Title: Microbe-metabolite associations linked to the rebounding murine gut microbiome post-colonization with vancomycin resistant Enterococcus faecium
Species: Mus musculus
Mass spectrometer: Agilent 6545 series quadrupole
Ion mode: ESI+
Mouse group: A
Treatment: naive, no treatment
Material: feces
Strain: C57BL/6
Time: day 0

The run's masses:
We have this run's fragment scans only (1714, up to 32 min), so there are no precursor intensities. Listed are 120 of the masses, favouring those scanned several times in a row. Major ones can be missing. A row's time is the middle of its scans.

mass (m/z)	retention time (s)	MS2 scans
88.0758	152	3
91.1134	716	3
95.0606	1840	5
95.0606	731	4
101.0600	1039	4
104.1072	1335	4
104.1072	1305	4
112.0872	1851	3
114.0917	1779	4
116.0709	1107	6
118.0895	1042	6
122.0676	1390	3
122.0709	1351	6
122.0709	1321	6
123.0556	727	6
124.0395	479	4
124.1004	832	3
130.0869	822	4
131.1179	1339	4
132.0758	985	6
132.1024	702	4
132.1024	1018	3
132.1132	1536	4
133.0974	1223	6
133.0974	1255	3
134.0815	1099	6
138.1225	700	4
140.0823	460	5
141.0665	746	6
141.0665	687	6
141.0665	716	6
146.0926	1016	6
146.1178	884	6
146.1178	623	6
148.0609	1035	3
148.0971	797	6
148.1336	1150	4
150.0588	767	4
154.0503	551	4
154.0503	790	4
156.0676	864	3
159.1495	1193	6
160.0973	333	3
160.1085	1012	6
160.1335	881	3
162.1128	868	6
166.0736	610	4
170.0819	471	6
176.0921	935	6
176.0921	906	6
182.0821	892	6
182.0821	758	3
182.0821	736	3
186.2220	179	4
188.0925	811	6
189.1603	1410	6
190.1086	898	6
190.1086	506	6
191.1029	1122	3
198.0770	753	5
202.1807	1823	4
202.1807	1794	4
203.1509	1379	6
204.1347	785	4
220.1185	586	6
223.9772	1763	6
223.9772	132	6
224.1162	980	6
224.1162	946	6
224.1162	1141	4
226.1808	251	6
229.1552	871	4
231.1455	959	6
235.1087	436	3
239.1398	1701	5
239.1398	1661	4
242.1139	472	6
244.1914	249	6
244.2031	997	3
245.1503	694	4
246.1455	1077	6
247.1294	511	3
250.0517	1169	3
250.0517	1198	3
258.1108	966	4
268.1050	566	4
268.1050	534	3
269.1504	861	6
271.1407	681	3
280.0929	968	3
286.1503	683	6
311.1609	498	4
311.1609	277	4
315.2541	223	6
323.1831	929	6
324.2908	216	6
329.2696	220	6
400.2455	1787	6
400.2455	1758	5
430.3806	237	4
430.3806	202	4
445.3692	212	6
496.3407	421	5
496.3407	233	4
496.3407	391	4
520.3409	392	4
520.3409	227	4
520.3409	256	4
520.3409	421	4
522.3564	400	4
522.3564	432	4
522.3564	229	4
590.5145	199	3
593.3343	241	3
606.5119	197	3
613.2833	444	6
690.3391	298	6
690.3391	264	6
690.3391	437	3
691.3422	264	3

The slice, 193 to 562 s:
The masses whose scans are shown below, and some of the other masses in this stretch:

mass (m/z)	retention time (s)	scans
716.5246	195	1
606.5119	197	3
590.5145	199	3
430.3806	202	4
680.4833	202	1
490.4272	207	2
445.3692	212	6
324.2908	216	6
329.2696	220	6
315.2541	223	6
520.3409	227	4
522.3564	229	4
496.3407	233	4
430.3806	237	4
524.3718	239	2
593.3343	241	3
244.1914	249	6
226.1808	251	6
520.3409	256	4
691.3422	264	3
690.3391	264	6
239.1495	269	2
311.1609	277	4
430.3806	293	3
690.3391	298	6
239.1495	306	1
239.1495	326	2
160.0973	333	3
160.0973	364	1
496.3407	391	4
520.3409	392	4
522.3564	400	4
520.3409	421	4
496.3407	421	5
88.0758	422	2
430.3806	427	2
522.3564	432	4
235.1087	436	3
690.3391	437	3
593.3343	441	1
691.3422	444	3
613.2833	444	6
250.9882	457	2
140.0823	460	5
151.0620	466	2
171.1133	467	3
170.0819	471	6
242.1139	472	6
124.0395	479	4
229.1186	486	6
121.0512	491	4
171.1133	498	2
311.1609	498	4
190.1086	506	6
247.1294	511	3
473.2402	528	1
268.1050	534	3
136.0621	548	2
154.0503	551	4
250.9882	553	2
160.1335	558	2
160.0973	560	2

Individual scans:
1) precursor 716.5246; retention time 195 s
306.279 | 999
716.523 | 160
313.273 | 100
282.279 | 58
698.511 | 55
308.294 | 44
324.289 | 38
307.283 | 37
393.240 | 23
[M+H]+ of C39H74NO8P; a weak lead is LNAPE 16:0/N-18:2, CCCCCC=CCC=CCCCCCCCC(=O)NCCOP(=O)(O)OCC(O)COC(=O)CCCCCCCCCCCCCCC or something close to it.
Fragment ions:
  282.279: C18H36NO+
  306.279: C20H36NO+
  308.294: C20H38NO+
  313.273: C19H37O3+
  698.511: C39H73NO7P+ loss of H2O
  716.523: C39H75NO8P+ (precursor)

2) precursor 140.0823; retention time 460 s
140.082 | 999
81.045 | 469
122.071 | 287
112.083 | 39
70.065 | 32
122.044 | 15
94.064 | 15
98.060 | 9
[M+H]+ of C6H9N3O, probably 4-Amino-5-hydroxymethyl-2-methylpyrimidine, Cc1ncc(CO)c(=N)[nH]1. Likely class: Diazines.
Fragment ions:
  70.065: C4H8N+ loss of C2H2N2O
  81.045: C4H5N2+ loss of C2H5NO
  122.071: C6H8N3+ loss of H2O
  140.082: C6H10N3O+ (precursor)
Ranked candidates for C6H9N3O [M+H]+:
  0.79 4-Amino-5-hydroxymethyl-2-methylpyrimidine, Cc1ncc(CO)c(=N)[nH]1
  0.21 other

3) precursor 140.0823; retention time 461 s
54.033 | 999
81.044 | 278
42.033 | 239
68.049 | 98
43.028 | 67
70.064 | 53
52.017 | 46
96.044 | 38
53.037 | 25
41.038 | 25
Ion formula C6H10N3O+; adduct and structure open.
Fragment ions:
  42.033: C2H4N+ loss of C4H6N2O
  52.017: C3H2N+ loss of C3H8N2O
  54.033: C3H4N+ loss of C3H6N2O
  68.049: C4H6N+ loss of C2H4N2O
  70.064: C4H8N+ loss of C2H2N2O
  81.044: C4H5N2+ loss of C2H5NO
Ranked candidates:
  0.41 6-amino-3,5-dimethyl-1H-pyrimidin-3-ium-2-one, Cc1c[n+](C)c(=O)[nH]c1N as [M+H]+
  0.22 4-Amino-5-hydroxymethyl-2-methylpyrimidine, Cc1ncc(CO)c(=N)[nH]1 as [M+H]+
  0.08 4-amino-5,6-dimethyl-1H-pyrimidin-2-one, Cc1[nH]c(=O)nc(N)c1C as [M+H]+
  0.29 other

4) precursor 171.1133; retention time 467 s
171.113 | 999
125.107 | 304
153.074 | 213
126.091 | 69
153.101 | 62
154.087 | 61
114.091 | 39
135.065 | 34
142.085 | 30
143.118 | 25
Ion formula C8H15N2O2+; adduct and structure open.
Fragment ions:
  114.091: C6H12NO+ loss of C2H3NO
  125.107: C7H13N2+ loss of CH2O2
  126.091: C7H12NO+ loss of CH3NO
  143.118: C7H15N2O+ loss of CO
  154.087: C8H12NO2+ loss of NH3
  171.113: C8H15N2O2+ (precursor)
Ranked candidates for C8H14N2O2 [M+H]+:
  0.10 O=C(O)C1CC2CCCNC2N1
  0.90 other

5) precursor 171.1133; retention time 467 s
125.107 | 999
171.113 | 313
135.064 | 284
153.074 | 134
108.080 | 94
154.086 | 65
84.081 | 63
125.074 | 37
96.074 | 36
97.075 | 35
Ion C8H15N2O2+, likely [M+H]+ of C8H14N2O2; structure open. Likely class: Carboxylic acids and derivatives.
Fragment ions:
  84.081: C5H10N+ loss of C3H5NO2
  108.080: C7H10N+ loss of CH5NO2
  125.107: C7H13N2+ loss of CH2O2
  154.086: C8H12NO2+ loss of NH3
  171.113: C8H15N2O2+ (precursor)

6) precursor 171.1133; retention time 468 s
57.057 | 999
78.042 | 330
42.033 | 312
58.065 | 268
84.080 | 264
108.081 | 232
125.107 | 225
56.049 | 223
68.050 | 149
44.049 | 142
Ion C8H15N2O2+, likely [M+H]+ of C8H14N2O2; structure open.
Fragment ions:
  42.033: C2H4N+
  44.049: C2H6N+
  56.049: C3H6N+
  58.065: C3H8N+
  68.050: C4H6N+
  84.080: C5H10N+ loss of C3H5NO2
  108.081: C7H10N+ loss of CH5NO2
  125.107: C7H13N2+ loss of CH2O2

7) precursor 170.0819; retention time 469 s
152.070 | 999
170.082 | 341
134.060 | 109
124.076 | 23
Best structure, with high confidence: pyridoxine, Cc1ncc(CO)c(CO)c1O (C8H11NO3, [M+H]+). Likely class: Pyridines and derivatives.
Fragment ions:
  134.060: C8H8NO+ loss of 2 H2O
  152.070: C8H10NO2+ loss of H2O
  170.082: C8H12NO3+ (precursor)
Ranked candidates for C8H11NO3 [M+H]+:
  0.91 pyridoxine, Cc1ncc(CO)c(CO)c1O
  0.09 other

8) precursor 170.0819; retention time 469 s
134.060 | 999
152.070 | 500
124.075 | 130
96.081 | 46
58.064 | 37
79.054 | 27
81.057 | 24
Level 2: pyridoxine | C8H11NO3 | [M+H]+ | Cc1ncc(CO)c(CO)c1O.
Fragment ions:
  79.054: C6H7+ loss of C2H5NO3
  96.081: C6H10N+ loss of C2H2O3
  124.075: C7H10NO+ loss of CH2O2
  134.060: C8H8NO+ loss of 2 H2O
  152.070: C8H10NO2+ loss of H2O

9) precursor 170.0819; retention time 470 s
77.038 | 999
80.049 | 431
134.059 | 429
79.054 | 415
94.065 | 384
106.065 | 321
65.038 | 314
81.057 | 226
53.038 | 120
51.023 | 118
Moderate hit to pyridoxine, Cc1ncc(CO)c(CO)c1O; C8H11NO3 as [M+H]+. The formula is firmer than the structure.
Fragment ions:
  51.023: C4H3+
  53.038: C4H5+
  65.038: C5H5+
  77.038: C6H5+ loss of C2H7NO3
  79.054: C6H7+ loss of C2H5NO3
  80.049: C5H6N+ loss of C3H6O3
  94.065: C6H8N+ loss of C2H4O3
  106.065: C7H8N+ loss of CH2O2 + H2O

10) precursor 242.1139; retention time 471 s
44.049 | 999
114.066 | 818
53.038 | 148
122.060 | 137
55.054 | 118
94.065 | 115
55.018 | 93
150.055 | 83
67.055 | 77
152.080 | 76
Best formula C10H15N3O4 as [M+H]+; not identified further.
Fragment ions:
  44.049: C2H6N+
  53.038: C4H5+
  55.018: C3H3O+
  55.054: C4H7+
  94.065: C6H8N+
  114.066: C4H8N3O+
  122.060: C7H8NO+
  150.055: C8H8NO2+ loss of C2H8N2O2

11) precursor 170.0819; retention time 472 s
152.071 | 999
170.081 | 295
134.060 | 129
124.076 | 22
Best structure, with high confidence: pyridoxine, Cc1ncc(CO)c(CO)c1O (C8H11NO3, [M+H]+).
Fragment ions:
  134.060: C8H8NO+ loss of 2 H2O
  152.071: C8H10NO2+ loss of H2O
  170.081: C8H12NO3+ (precursor)
Ranked candidates for C8H11NO3 [M+H]+:
  0.91 pyridoxine, Cc1ncc(CO)c(CO)c1O
  0.09 other

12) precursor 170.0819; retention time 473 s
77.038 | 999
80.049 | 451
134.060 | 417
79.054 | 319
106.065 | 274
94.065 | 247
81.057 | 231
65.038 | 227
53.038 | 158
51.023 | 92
C8H11NO3, [M+H]+: pyridoxine or an isomer (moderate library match). c1(CO)c(CO)cnc(C)c1O.
Fragment ions:
  51.023: C4H3+
  53.038: C4H5+
  65.038: C5H5+
  77.038: C6H5+ loss of C2H7NO3
  79.054: C6H7+ loss of C2H5NO3
  80.049: C5H6N+ loss of C3H6O3
  94.065: C6H8N+ loss of C2H4O3
  106.065: C7H8N+ loss of CH2O2 + H2O

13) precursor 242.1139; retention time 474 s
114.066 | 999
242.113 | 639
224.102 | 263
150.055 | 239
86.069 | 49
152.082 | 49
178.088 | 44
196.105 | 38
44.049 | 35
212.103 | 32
Formula only (level 4): C10H15N3O4, [M+H]+.
Fragment ions:
  114.066: C4H8N3O+
  150.055: C8H8NO2+ loss of C2H8N2O2
  152.082: C7H10N3O+ loss of C3H6O3
  224.102: C10H14N3O3+ loss of H2O
  242.113: C10H16N3O4+ (precursor)

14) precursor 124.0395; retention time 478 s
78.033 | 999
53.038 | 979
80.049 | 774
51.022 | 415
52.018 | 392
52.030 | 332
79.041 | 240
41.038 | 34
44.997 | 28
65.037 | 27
Putatively nicotinic acid (C6H5NO2, [M+H]+): O=C(O)c1cccnc1.
Fragment ions:
  44.997: CHO2+ loss of C5H5N
  51.022: C4H3+ loss of C2H3NO2
  52.018: C3H2N+ loss of C3H4O2
  53.038: C4H5+ loss of C2HNO2
  78.033: C5H4N+ loss of CH2O2
  79.041: C5H5N+•
  80.049: C5H6N+ loss of CO2

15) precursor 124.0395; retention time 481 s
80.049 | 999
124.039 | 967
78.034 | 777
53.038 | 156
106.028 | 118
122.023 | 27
nicotinic acid, C6H5NO2, [M+H]+, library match (level 2). SMILES O=C(O)c1cccnc1 Could also be Isonicotinic acid (O=C(O)c1ccncc1).
Fragment ions:
  53.038: C4H5+ loss of C2HNO2
  78.034: C5H4N+ loss of CH2O2
  80.049: C5H6N+ loss of CO2
  106.028: C6H4NO+ loss of H2O
  124.039: C6H6NO2+ (precursor)

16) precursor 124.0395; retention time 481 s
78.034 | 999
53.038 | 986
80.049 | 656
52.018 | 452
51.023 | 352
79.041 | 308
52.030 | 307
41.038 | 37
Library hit: nicotinic acid; C6H5NO2; [M+H]+; c1cncc(C(=O)O)c1.
Fragment ions:
  51.023: C4H3+ loss of C2H3NO2
  52.018: C3H2N+ loss of C3H4O2
  53.038: C4H5+ loss of C2HNO2
  78.034: C5H4N+ loss of CH2O2
  79.041: C5H5N+•
  80.049: C5H6N+ loss of CO2

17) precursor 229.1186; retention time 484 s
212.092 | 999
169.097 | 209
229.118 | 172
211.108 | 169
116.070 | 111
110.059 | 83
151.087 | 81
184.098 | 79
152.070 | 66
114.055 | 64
Ion C10H17N2O4+, likely [M+H]+ of C10H16N2O4; structure open.
Fragment ions:
  110.059: C6H8NO+
  114.055: C5H8NO2+
  116.070: C5H10NO2+
  151.087: C8H11N2O+ loss of C2H6O3
  152.070: C8H10NO2+ loss of C2H7NO2
  169.097: C8H13N2O2+ loss of C2H4O2
  212.092: C10H14NO4+ loss of NH3
  229.118: C10H17N2O4+ (precursor)

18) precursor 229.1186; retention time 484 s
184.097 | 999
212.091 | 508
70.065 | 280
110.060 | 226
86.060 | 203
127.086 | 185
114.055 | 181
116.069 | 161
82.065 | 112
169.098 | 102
Ion C10H17N2O4+, likely [M+H]+ of C10H16N2O4; structure open.
Fragment ions:
  70.065: C4H8N+
  82.065: C5H8N+
  86.060: C4H8NO+
  110.060: C6H8NO+
  114.055: C5H8NO2+
  116.069: C5H10NO2+
  127.086: C6H11N2O+
  184.097: C9H14NO3+ loss of CH3NO
  212.091: C10H14NO4+ loss of NH3
Ranked candidates for C10H16N2O4 [M+H]+:
  0.21 NC(=O)CCCC(=O)N1CCCC1C(=O)O (in silico)
  0.05 CC(CC(N)=O)C(=O)N1CCCC1C(=O)O
  0.74 other

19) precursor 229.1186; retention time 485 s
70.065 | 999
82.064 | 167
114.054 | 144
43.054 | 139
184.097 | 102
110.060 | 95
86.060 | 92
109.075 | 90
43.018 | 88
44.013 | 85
Ion C10H17N2O4+, likely [M+H]+ of C10H16N2O4; structure open.
Fragment ions:
  43.018: C2H3O+
  43.054: C3H7+
  44.013: CH2NO+
  70.065: C4H8N+
  82.064: C5H8N+
  86.060: C4H8NO+
  109.075: C6H9N2+
  110.060: C6H8NO+
  114.054: C5H8NO2+
  184.097: C9H14NO3+ loss of CH3NO
Ranked candidates for C10H16N2O4 [M+H]+:
  0.19 NC(=O)CCCC(=O)N1CCCC1C(=O)O (in silico)
  0.04 CC(CC(N)=O)C(=O)OC(=O)C1CCCN1
  0.03 CC(CC(N)=O)C(=O)N1CCCC1C(=O)O
  0.74 other

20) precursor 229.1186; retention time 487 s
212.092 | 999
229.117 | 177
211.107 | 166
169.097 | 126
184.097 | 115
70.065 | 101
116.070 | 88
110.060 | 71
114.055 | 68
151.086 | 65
Ion C10H17N2O4+, likely [M+H]+ of C10H16N2O4; structure open.
Fragment ions:
  70.065: C4H8N+
  110.060: C6H8NO+
  114.055: C5H8NO2+
  116.070: C5H10NO2+
  151.086: C8H11N2O+ loss of C2H6O3
  169.097: C8H13N2O2+ loss of C2H4O2
  184.097: C9H14NO3+ loss of CH3NO
  211.107: C10H15N2O3+ loss of H2O
  212.092: C10H14NO4+ loss of NH3
  229.117: C10H17N2O4+ (precursor)

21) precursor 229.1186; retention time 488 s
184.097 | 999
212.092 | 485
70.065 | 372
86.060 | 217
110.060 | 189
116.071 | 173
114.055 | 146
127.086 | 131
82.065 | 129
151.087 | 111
Ion C10H17N2O4+, likely [M+H]+ of C10H16N2O4; structure open.
Fragment ions:
  70.065: C4H8N+
  82.065: C5H8N+
  86.060: C4H8NO+
  110.060: C6H8NO+
  114.055: C5H8NO2+
  116.071: C5H10NO2+
  127.086: C6H11N2O+
  151.087: C8H11N2O+ loss of C2H6O3
  184.097: C9H14NO3+ loss of CH3NO
  212.092: C10H14NO4+ loss of NH3
Ranked candidates for C10H16N2O4 [M+H]+:
  0.21 NC(=O)CCCC(=O)N1CCCC1C(=O)O (in silico)
  0.05 CC(CC(N)=O)C(=O)N1CCCC1C(=O)O
  0.74 other

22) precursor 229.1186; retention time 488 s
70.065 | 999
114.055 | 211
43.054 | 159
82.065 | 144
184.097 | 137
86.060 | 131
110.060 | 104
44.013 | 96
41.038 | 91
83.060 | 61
Ion C10H17N2O4+, likely [M+H]+ of C10H16N2O4; structure open. Likely class: Carboxylic acids and derivatives.
Fragment ions:
  41.038: C3H5+
  43.054: C3H7+
  44.013: CH2NO+
  70.065: C4H8N+
  82.065: C5H8N+
  83.060: C4H7N2+
  86.060: C4H8NO+
  110.060: C6H8NO+
  114.055: C5H8NO2+
  184.097: C9H14NO3+ loss of CH3NO
Ranked candidates for C10H16N2O4 [M+H]+:
  0.19 NC(=O)CCCC(=O)N1CCCC1C(=O)O (in silico)
  0.04 CC(CC(N)=O)C(=O)OC(=O)C1CCCN1
  0.03 CC(CC(N)=O)C(=O)N1CCCC1C(=O)O
  0.74 other

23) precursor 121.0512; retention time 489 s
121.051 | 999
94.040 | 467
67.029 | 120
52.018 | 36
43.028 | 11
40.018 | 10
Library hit: Purine; C5H4N4; [M+H]+; [nH]1cnc2cncnc12.
Fragment ions:
  40.018: C2H2N+ loss of C3H3N3
  52.018: C3H2N+ loss of C2H3N3
  67.029: C3H3N2+ loss of C2H2N2
  94.040: C4H4N3+ loss of HCN
  121.051: C5H5N4+ (precursor)

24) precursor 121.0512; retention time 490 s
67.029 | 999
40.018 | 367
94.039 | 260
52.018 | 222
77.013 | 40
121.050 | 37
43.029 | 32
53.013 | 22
[M+H]+, C5H4N4, c1ncc2nc[nH]c2n1, Purine [level 2].
Fragment ions:
  40.018: C2H2N+ loss of C3H3N3
  52.018: C3H2N+ loss of C2H3N3
  67.029: C3H3N2+ loss of C2H2N2
  94.039: C4H4N3+ loss of HCN
  121.050: C5H5N4+ (precursor)

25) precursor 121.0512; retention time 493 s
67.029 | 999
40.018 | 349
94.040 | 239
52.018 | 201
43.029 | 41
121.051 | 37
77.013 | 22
C5H4N4, seen as [M+H]+. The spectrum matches Purine, c1ncc2nc[nH]c2n1 (MSI level 2).
Fragment ions:
  40.018: C2H2N+ loss of C3H3N3
  52.018: C3H2N+ loss of C2H3N3
  67.029: C3H3N2+ loss of C2H2N2
  94.040: C4H4N3+ loss of HCN
  121.051: C5H5N4+ (precursor)

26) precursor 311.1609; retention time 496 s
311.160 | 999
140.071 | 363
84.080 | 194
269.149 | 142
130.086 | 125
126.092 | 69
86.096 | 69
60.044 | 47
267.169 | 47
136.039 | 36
Ion C15H23N2O5+, likely [M+H]+ of C15H22N2O5; structure open. Likely class: Carboxylic acids and derivatives.
Fragment ions:
  60.044: C2H6NO+
  84.080: C5H10N+
  86.096: C5H12N+
  126.092: C7H12NO+
  130.086: C6H12NO2+
  136.039: C7H6NO2+
  140.071: C7H10NO2+
  267.169: C14H23N2O3+ loss of CO2
  269.149: C13H21N2O4+ loss of C2H2O
  311.160: C15H23N2O5+ (precursor)
Ranked candidates for C15H22N2O5 [M+H]+:
  0.07 COc1cn(CCCCC(NC(C)=O)C(=O)O)c(C)cc1=O (in silico)
  0.03 CCc1c(O)c(=O)ccn1CCCCC(NC(C)=O)C(=O)O (in silico)
  0.90 other

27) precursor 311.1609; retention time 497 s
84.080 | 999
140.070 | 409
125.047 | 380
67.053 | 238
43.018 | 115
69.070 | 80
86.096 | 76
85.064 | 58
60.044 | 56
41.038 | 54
Ion C15H23N2O5+, likely [M+H]+ of C15H22N2O5; structure open.
Fragment ions:
  41.038: C3H5+
  43.018: C2H3O+
  60.044: C2H6NO+
  67.053: C5H7+
  69.070: C5H9+
  84.080: C5H10N+
  85.064: C5H9O+
  86.096: C5H12N+
  125.047: C6H7NO2+•
  140.070: C7H10NO2+
Ranked candidates for C15H22N2O5 [M+H]+:
  0.10 COc1c(C)n(CCCCC(NC(C)=O)C(=O)O)ccc1=O (in silico)
  0.03 COc1cn(CCCCC(NC(C)=O)C(=O)O)c(C)cc1=O (in silico)
  0.87 other

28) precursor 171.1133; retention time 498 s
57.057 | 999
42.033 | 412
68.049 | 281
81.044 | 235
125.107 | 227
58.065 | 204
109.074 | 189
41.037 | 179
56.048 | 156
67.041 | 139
Ion C8H15N2O2+, likely [M+H]+ of C8H14N2O2; structure open.
Fragment ions:
  42.033: C2H4N+
  58.065: C3H8N+
  68.049: C4H6N+
  81.044: C4H5N2+ loss of C4H10O2
  125.107: C7H13N2+ loss of CH2O2

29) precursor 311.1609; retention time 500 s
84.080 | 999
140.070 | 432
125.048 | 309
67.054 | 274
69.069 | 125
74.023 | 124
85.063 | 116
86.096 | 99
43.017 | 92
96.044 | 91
Ion C15H23N2O5+, likely [M+H]+ of C15H22N2O5; structure open. Likely class: Carboxylic acids and derivatives.
Fragment ions:
  43.017: C2H3O+
  67.054: C5H7+
  69.069: C5H9+
  74.023: C2H4NO2+
  84.080: C5H10N+
  86.096: C5H12N+
  96.044: C5H6NO+
  125.048: C6H7NO2+•
  140.070: C7H10NO2+
Ranked candidates for C15H22N2O5 [M+H]+:
  0.10 COc1c(C)n(CCCCC(NC(C)=O)C(=O)O)ccc1=O (in silico)
  0.03 COc1cn(CCCCC(NC(C)=O)C(=O)O)c(C)cc1=O (in silico)
  0.87 other

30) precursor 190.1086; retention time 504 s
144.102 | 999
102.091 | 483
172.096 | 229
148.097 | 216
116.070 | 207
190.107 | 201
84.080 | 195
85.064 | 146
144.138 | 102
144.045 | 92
Ion formula C8H16NO4+; adduct and structure open.
Fragment ions:
  84.080: C5H10N+
  85.064: C5H9O+
  102.091: C5H12NO+ loss of C3H4O3
  116.070: C5H10NO2+ loss of C3H6O2
  144.102: C7H14NO2+ loss of CH2O2
  148.097: C6H14NO3+ loss of C2H2O
  172.096: C8H14NO3+ loss of H2O
  190.107: C8H16NO4+ (precursor)

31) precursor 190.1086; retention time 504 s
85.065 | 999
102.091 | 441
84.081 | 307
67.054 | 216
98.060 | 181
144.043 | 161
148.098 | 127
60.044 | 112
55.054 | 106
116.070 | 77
Ion formula C8H16NO4+; adduct and structure open.
Fragment ions:
  55.054: C4H7+
  60.044: C2H6NO+
  67.054: C5H7+
  84.081: C5H10N+
  85.065: C5H9O+
  98.060: C5H8NO+ loss of C3H8O3
  102.091: C5H12NO+ loss of C3H4O3
  116.070: C5H10NO2+ loss of C3H6O2

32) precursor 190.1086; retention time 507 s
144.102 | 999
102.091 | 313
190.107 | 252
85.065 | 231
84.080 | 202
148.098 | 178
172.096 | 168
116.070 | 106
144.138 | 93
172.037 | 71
Ion formula C8H16NO4+; adduct and structure open.
Fragment ions:
  84.080: C5H10N+
  85.065: C5H9O+
  102.091: C5H12NO+ loss of C3H4O3
  116.070: C5H10NO2+ loss of C3H6O2
  144.102: C7H14NO2+ loss of CH2O2
  172.096: C8H14NO3+ loss of H2O
  190.107: C8H16NO4+ (precursor)

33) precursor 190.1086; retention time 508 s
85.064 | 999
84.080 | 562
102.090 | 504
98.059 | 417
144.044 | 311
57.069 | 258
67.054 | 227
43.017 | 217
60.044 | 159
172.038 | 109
Ion formula C8H16NO4+; adduct and structure open.
Fragment ions:
  43.017: C2H3O+
  57.069: C4H9+
  60.044: C2H6NO+
  67.054: C5H7+
  84.080: C5H10N+
  85.064: C5H9O+
  98.059: C5H8NO+ loss of C3H8O3
  102.090: C5H12NO+ loss of C3H4O3

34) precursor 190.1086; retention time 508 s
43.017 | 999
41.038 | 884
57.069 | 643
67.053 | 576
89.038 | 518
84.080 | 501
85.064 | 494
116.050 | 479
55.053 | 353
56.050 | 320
Ion formula C8H16NO4+; adduct and structure open.
Fragment ions:
  41.038: C3H5+
  43.017: C2H3O+
  56.050: C3H6N+
  57.069: C4H9+
  67.053: C5H7+
  84.080: C5H10N+
  85.064: C5H9O+
  89.038: C7H5+

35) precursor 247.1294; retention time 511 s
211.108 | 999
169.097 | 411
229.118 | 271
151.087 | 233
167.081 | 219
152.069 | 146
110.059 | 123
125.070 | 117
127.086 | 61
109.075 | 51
Ion C10H19N2O5+, likely [M+H]+ of C10H18N2O5; structure open.
Fragment ions:
  109.075: C6H9N2+
  110.059: C6H8NO+
  125.070: C6H9N2O+
  127.086: C6H11N2O+
  151.087: C8H11N2O+
  152.069: C8H10NO2+
  167.081: C8H11N2O2+
  169.097: C8H13N2O2+ loss of C2H6O3
  211.108: C10H15N2O3+ loss of 2 H2O
  229.118: C10H17N2O4+ loss of H2O
Ranked candidates for C10H18N2O5 [M+H]+:
  0.45 2,4-diacetamido-2,4,6-trideoxy-altrose, CC(=O)NC1C(C)OC(O)C(NC(C)=O)C1O
  0.15 CC(=O)NC1C(O)OC(C)C(O)C1NC(C)=O
  0.08 CC(=O)NC(C(O)O)C1OC(C)C1NC(C)=O
  0.03 CC(=O)NC1(NC(C)=O)C(O)CC(O)OC1C
  0.29 other

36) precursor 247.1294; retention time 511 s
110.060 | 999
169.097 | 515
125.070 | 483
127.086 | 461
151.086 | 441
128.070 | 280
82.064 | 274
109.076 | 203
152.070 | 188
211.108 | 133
[M+H]+ of C10H18N2O5; a weak lead is 2,4-diacetamido-2,4,6-trideoxy-altrose, CC(=O)NC1C(C)OC(O)C(NC(C)=O)C1O or something close to it.
Fragment ions:
  82.064: C5H8N+
  109.076: C6H9N2+
  110.060: C6H8NO+
  125.070: C6H9N2O+
  127.086: C6H11N2O+
  128.070: C6H10NO2+
  151.086: C8H11N2O+
  152.070: C8H10NO2+
  169.097: C8H13N2O2+ loss of C2H6O3
  211.108: C10H15N2O3+ loss of 2 H2O
Ranked candidates for C10H18N2O5 [M+H]+:
  0.39 2,4-diacetamido-2,4,6-trideoxy-altrose, CC(=O)NC1C(C)OC(O)C(NC(C)=O)C1O
  0.10 CC(=O)NC1C(O)OC(C)C(O)C1NC(C)=O
  0.04 CC(=O)NC(C(O)O)C1OC(C)C1NC(C)=O
  0.47 other

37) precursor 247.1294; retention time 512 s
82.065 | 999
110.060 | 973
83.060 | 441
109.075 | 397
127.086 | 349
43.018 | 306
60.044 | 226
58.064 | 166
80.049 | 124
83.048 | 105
Ion C10H19N2O5+, likely [M+H]+ of C10H18N2O5; structure open.
Fragment ions:
  43.018: C2H3O+
  58.064: C3H8N+
  60.044: C2H6NO+
  80.049: C5H6N+
  82.065: C5H8N+
  83.060: C4H7N2+
  109.075: C6H9N2+
  110.060: C6H8NO+
  127.086: C6H11N2O+
Ranked candidates for C10H18N2O5 [M+H]+:
  0.47 2,4-diacetamido-2,4,6-trideoxy-altrose, CC(=O)NC1C(C)OC(O)C(NC(C)=O)C1O
  0.06 CC(=O)NC1C(O)OC(C)C(O)C1NC(C)=O
  0.05 CC(=O)NC(C(O)O)C1OC(C)C1NC(C)=O
  0.42 other

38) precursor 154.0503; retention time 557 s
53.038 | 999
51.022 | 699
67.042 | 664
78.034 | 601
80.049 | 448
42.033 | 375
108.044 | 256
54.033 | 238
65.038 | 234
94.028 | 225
Ion C7H8NO3+, likely [M+H]+ of C7H7NO3; structure open.
Fragment ions:
  42.033: C2H4N+
  51.022: C4H3+
  53.038: C4H5+
  54.033: C3H4N+
  65.038: C5H5+ loss of C2H3NO3
  78.034: C5H4N+ loss of C2H4O3
  80.049: C5H6N+ loss of C2H2O3
  94.028: C5H4NO+ loss of C2H4O2
  108.044: C6H6NO+ loss of CH2O2
Ranked candidates for C7H7NO3 [M+H]+:
  0.19 1-Methyl-6-oxo-1,6-dihydropyridine-3-carboxylic acid, Cn1cc(C(=O)O)ccc1=O
  0.81 other

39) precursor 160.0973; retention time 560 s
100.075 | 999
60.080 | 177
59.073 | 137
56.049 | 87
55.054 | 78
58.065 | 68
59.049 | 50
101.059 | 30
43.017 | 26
[M+H]+ of C7H13NO3, probably C2:0 N-Acyl 5-aminovaleric acid, CC(=O)NCCCCC(=O)O. This scan alone may not settle the call.
Fragment ions:
  55.054: C4H7+
  56.049: C3H6N+
  58.065: C3H8N+
  59.049: C3H7O+
  60.080: C3H10N+
  100.075: C5H10NO+ loss of C2H4O2
Ranked candidates for C7H13NO3 [M+H]+:
  0.71 C2:0 N-Acyl 5-aminovaleric acid, CC(=O)NCCCCC(=O)O
  0.29 other

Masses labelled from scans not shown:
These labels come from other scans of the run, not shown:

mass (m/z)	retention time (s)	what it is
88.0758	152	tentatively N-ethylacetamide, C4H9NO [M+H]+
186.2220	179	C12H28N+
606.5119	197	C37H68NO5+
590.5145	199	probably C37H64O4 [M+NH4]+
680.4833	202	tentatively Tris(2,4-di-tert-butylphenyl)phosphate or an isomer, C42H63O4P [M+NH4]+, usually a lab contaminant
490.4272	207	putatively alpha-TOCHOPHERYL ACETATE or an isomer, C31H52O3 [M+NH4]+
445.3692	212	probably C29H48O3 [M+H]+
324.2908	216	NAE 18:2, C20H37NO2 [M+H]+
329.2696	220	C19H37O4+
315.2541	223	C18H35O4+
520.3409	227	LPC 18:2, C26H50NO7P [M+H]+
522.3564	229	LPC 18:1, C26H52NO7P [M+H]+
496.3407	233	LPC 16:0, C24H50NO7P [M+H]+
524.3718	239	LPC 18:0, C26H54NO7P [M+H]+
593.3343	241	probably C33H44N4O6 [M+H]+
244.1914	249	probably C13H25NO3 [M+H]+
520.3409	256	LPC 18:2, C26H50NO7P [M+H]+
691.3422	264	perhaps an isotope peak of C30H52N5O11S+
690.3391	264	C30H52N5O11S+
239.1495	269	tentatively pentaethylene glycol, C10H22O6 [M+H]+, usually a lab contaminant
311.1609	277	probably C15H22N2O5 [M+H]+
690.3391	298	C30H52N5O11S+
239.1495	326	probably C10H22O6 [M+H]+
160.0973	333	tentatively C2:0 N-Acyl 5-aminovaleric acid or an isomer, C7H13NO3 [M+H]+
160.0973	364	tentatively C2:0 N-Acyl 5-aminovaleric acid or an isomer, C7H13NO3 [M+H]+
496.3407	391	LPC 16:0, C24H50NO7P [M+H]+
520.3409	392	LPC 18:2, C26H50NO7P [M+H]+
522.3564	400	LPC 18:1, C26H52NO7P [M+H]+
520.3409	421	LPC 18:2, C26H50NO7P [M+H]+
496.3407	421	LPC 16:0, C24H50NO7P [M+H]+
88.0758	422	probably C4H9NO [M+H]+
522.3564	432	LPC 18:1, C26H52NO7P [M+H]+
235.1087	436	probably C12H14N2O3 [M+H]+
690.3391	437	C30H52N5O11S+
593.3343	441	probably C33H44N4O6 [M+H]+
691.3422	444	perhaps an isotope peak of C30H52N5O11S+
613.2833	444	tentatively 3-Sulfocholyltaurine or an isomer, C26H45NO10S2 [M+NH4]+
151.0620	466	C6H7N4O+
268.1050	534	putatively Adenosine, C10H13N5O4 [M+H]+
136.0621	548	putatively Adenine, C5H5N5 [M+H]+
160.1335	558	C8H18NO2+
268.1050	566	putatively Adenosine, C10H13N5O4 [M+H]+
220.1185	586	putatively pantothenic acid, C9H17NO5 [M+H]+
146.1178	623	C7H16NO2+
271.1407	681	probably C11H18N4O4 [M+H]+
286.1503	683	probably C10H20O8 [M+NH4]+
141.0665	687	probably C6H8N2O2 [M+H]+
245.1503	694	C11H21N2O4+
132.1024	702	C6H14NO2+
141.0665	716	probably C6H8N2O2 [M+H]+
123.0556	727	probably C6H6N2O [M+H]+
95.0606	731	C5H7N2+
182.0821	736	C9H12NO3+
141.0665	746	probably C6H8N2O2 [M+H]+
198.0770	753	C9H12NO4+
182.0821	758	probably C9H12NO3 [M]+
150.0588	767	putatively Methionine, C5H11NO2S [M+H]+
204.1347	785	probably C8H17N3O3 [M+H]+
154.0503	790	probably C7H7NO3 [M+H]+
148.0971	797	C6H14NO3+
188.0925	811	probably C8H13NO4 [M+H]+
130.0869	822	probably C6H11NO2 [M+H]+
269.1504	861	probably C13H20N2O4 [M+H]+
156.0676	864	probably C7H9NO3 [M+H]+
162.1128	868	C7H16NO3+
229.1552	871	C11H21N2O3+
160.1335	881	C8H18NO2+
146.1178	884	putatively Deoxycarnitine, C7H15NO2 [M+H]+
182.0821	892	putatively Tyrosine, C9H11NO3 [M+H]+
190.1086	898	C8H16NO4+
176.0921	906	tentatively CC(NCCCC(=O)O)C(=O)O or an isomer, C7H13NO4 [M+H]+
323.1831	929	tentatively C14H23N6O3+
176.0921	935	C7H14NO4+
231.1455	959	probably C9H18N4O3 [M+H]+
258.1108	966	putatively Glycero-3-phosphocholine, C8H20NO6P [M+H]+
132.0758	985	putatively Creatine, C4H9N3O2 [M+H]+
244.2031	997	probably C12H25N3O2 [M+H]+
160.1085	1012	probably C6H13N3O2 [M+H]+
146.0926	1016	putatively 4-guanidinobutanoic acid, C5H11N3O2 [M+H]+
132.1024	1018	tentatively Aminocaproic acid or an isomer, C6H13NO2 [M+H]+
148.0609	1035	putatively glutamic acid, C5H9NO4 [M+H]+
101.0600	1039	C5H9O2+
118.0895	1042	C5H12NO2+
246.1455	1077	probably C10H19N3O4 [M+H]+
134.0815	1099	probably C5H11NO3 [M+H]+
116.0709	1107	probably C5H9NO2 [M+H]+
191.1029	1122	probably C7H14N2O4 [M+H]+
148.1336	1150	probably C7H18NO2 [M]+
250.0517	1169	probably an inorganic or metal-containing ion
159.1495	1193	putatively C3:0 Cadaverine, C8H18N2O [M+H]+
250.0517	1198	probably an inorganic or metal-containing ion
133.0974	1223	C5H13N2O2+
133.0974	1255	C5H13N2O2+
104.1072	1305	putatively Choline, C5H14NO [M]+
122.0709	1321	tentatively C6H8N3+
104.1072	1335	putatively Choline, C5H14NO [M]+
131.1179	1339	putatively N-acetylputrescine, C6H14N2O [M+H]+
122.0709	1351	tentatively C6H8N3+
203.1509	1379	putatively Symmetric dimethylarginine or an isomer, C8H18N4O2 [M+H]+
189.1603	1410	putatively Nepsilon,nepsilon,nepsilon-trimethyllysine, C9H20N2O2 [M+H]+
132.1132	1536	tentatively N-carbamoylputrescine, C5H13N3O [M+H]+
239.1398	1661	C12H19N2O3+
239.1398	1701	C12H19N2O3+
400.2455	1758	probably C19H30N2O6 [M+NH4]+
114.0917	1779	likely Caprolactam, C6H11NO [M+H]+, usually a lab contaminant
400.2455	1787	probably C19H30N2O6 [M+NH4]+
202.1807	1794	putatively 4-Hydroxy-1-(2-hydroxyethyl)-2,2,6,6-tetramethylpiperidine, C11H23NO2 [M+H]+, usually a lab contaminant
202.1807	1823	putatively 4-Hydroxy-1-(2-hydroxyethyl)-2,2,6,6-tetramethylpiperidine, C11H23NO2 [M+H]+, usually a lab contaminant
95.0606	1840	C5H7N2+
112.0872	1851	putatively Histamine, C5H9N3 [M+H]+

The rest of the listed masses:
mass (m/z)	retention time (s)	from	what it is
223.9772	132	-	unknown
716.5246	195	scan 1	tentatively LNAPE 16:0/N-18:2 or an isomer, C39H74NO8P [M+H]+
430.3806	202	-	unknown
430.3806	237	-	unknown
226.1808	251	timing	probably [M+H-H2O]+ of the molecule that gives 244.1914 (C13H25NO3)
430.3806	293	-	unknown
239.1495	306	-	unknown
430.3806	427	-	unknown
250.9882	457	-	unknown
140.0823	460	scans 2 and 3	likely 4-Amino-5-hydroxymethyl-2-methylpyrimidine, C6H9N3O [M+H]+
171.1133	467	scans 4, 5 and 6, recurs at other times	probably C8H14N2O2 [M+H]+ (perhaps background, or a peak's tail)
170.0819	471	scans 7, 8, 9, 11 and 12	pyridoxine, C8H11NO3 [M+H]+
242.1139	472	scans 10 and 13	probably C10H15N3O4 [M+H]+
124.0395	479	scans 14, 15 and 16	putatively nicotinic acid, C6H5NO2 [M+H]+
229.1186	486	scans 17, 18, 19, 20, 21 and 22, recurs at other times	probably C10H16N2O4 [M+H]+ (perhaps background, or a peak's tail)
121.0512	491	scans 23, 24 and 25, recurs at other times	putatively Purine, C5H4N4 [M+H]+ (perhaps background, or a peak's tail)
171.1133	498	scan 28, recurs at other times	probably C8H14N2O2 [M+H]+ (perhaps background, or a peak's tail)
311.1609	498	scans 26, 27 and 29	probably C15H22N2O5 [M+H]+
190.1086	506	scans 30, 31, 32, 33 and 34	C8H16NO4+
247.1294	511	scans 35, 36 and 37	tentatively 2,4-diacetamido-2,4,6-trideoxy-altrose or an isomer, C10H18N2O5 [M+H]+
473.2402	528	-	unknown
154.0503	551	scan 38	probably C7H7NO3 [M+H]+
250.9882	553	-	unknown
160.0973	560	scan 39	likely C2:0 N-Acyl 5-aminovaleric acid, C7H13NO3 [M+H]+
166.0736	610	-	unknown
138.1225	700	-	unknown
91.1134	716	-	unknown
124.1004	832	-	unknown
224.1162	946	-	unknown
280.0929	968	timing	probably [M+Na]+ of the molecule that gives 258.1108 (putatively Glycero-3-phosphocholine)
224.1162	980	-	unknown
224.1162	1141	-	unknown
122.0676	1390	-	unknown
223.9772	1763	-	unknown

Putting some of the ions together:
- At 249 s, 2 masses probably come from one molecule, C13H25NO3: 244.1914 [M+H]+ and 226.1808 [M+H-H2O]+.
- At 966 s, 2 masses probably come from one molecule, putatively Glycero-3-phosphocholine (C8H20NO6P): 258.1108 [M+H]+ and 280.0929 [M+Na]+.